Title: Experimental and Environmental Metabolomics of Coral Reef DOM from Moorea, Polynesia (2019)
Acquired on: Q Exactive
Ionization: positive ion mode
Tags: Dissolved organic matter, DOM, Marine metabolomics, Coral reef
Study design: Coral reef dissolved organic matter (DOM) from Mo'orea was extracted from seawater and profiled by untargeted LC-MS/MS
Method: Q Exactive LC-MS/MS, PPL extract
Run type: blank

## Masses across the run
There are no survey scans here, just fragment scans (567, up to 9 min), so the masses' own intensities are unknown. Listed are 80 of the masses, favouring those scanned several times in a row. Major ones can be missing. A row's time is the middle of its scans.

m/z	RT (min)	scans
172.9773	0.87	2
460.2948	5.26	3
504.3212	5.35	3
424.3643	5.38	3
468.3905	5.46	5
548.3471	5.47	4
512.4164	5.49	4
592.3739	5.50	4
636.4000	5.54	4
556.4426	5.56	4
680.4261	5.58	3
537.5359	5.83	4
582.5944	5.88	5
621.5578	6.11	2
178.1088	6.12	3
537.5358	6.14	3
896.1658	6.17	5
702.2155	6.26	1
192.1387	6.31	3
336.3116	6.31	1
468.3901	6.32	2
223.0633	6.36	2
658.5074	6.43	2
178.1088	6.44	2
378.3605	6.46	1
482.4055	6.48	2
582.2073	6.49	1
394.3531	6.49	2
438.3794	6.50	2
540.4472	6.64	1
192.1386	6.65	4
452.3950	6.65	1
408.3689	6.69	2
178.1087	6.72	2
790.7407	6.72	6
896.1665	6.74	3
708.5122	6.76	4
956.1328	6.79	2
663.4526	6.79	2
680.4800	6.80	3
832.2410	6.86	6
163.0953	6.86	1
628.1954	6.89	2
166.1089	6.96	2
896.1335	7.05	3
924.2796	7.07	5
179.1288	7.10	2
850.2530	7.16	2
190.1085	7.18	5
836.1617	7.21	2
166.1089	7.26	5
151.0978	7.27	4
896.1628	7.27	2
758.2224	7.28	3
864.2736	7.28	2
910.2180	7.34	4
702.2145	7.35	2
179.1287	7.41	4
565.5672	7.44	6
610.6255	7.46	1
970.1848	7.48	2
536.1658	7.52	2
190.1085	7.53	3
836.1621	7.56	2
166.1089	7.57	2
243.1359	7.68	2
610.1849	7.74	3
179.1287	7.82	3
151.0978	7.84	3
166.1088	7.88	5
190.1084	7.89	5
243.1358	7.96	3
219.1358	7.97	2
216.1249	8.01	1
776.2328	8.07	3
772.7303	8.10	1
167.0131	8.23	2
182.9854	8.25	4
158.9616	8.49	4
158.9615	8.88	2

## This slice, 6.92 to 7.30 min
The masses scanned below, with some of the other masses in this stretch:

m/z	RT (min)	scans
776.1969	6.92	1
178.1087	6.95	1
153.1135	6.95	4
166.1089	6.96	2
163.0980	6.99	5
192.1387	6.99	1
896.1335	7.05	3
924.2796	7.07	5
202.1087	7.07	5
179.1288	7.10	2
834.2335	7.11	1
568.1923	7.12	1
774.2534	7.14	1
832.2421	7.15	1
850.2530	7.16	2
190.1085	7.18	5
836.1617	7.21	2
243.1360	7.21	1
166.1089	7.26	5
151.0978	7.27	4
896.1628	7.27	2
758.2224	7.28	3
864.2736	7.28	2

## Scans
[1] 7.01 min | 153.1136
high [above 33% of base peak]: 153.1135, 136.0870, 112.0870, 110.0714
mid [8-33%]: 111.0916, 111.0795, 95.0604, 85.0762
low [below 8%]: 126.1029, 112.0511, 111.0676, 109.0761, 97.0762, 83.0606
Ion formula C7H13N4+; adduct and structure open.
Assigned peaks:
153.1135: C7H13N4+ precursor
136.0870: C7H10N3+
112.0870: C5H10N3+
111.0916: C6H11N2+
110.0714: C5H8N3+
109.0761: C6H9N2+
95.0604: C5H7N2+
85.0762: C4H9N2+

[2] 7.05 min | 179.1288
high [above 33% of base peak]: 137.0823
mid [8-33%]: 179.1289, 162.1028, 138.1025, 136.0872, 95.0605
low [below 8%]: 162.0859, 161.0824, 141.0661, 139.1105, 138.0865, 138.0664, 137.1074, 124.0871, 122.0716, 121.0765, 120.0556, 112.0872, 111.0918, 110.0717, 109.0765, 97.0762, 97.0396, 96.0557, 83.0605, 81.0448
Ion formula C9H15N4+; adduct and structure open.
Assigned peaks:
179.1289: C9H15N4+ precursor
162.1028: C9H12N3+
138.1025: C7H12N3+
137.0823: C6H9N4+
136.0872: C7H10N3+
122.0716: C6H8N3+
121.0765: C7H9N2+
120.0556: C6H6N3+
111.0918: C6H11N2+
110.0717: C5H8N3+
97.0762: C5H9N2+
96.0557: C4H6N3+
95.0605: C5H7N2+
81.0448: C4H5N2+

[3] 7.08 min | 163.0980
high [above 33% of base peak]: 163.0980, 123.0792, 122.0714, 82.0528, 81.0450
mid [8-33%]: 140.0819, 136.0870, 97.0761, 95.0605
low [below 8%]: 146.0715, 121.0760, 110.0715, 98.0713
Ion formula C8H11N4+; adduct and structure open.
Assigned peaks:
163.0980: C8H11N4+ precursor
146.0715: C8H8N3+
136.0870: C7H10N3+
122.0714: C6H8N3+
121.0760: C7H9N2+
97.0761: C5H9N2+
95.0605: C5H7N2+
81.0450: C4H5N2+

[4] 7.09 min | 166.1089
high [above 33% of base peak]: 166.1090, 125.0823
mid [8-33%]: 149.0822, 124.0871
Ion formula C7H12N5+; adduct and structure open.
Assigned peaks:
166.1090: C7H12N5+ precursor
149.0822: C7H9N4+
125.0823: C5H9N4+
124.0871: C6H10N3+

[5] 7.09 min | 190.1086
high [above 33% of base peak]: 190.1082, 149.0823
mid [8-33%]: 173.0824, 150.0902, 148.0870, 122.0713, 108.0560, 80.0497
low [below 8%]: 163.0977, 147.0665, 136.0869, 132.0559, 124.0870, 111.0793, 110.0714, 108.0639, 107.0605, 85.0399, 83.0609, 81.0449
Ion formula C9H12N5+; adduct and structure open.
Assigned peaks:
190.1082: C9H12N5+ precursor
173.0824: C9H9N4+
163.0977: C8H11N4+
149.0823: C7H9N4+
148.0870: C8H10N3+
132.0559: C7H6N3+
124.0870: C6H10N3+
122.0713: C6H8N3+
110.0714: C5H8N3+
108.0560: C5H6N3+
107.0605: C6H7N2+
80.0497: C5H6N+

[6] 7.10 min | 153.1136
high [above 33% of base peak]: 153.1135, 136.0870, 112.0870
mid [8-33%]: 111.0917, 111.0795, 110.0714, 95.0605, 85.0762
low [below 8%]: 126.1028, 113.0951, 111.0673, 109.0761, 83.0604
Ion formula C7H13N4+; adduct and structure open.
Assigned peaks:
153.1135: C7H13N4+ precursor
136.0870: C7H10N3+
112.0870: C5H10N3+
111.0917: C6H11N2+
110.0714: C5H8N3+
109.0761: C6H9N2+
95.0605: C5H7N2+
85.0762: C4H9N2+

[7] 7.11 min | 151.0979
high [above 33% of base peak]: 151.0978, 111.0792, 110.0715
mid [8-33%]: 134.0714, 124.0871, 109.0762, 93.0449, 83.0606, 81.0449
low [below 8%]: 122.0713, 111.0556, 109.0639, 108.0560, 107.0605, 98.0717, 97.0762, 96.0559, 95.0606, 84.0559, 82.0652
Ion formula C7H11N4+; adduct and structure open.
Assigned peaks:
151.0978: C7H11N4+ precursor
134.0714: C7H8N3+
124.0871: C6H10N3+
122.0713: C6H8N3+
110.0715: C5H8N3+
109.0762: C6H9N2+
107.0605: C6H7N2+
95.0606: C5H7N2+
93.0449: C5H5N2+
84.0559: C3H6N3+
83.0606: C4H7N2+
81.0449: C4H5N2+

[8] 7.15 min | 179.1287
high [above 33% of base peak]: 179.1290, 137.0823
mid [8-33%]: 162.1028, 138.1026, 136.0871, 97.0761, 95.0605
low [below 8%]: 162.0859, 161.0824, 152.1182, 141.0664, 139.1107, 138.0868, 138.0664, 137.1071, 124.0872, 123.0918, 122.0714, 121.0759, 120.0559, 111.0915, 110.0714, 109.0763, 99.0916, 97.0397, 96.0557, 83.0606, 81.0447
Ion formula C9H15N4+; adduct and structure open.
Assigned peaks:
179.1290: C9H15N4+ precursor
162.1028: C9H12N3+
138.1026: C7H12N3+
137.0823: C6H9N4+
136.0871: C7H10N3+
122.0714: C6H8N3+
121.0759: C7H9N2+
120.0559: C6H6N3+
111.0915: C6H11N2+
110.0714: C5H8N3+
97.0761: C5H9N2+
96.0557: C4H6N3+
95.0605: C5H7N2+
81.0447: C4H5N2+

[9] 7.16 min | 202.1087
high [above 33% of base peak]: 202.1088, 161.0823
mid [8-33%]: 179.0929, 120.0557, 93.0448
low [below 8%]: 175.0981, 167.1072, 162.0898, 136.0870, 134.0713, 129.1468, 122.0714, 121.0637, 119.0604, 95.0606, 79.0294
Ion formula C10H12N5+; adduct and structure open.
Assigned peaks:
202.1088: C10H12N5+ precursor
175.0981: C9H11N4+
161.0823: C8H9N4+
134.0713: C7H8N3+
120.0557: C6H6N3+
93.0448: C5H5N2+
79.0294: C4H3N2+

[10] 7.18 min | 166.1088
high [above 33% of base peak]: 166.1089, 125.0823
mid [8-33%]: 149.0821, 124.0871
Ion formula C7H12N5+; adduct and structure open.
Assigned peaks:
166.1089: C7H12N5+ precursor
149.0821: C7H9N4+
125.0823: C5H9N4+
124.0871: C6H10N3+

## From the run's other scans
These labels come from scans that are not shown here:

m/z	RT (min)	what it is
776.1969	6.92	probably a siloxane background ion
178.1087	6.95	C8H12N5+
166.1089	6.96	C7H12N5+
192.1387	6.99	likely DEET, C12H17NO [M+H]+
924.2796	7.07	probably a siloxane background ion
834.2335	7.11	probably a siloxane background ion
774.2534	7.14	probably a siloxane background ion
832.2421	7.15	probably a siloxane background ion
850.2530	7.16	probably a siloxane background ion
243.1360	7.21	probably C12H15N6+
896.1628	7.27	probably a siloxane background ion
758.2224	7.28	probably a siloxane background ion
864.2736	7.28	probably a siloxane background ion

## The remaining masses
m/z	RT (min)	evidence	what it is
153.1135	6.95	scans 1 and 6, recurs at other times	C7H13N4+ (perhaps background, or a peak's tail)
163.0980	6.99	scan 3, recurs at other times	C8H11N4+ (perhaps background, or a peak's tail)
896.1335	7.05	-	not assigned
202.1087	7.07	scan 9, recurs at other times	C10H12N5+ (perhaps background, or a peak's tail)
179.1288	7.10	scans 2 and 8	C9H15N4+
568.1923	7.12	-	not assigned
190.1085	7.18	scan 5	C9H12N5+
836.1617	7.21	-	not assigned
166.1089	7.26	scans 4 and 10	C7H12N5+
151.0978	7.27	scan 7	C7H11N4+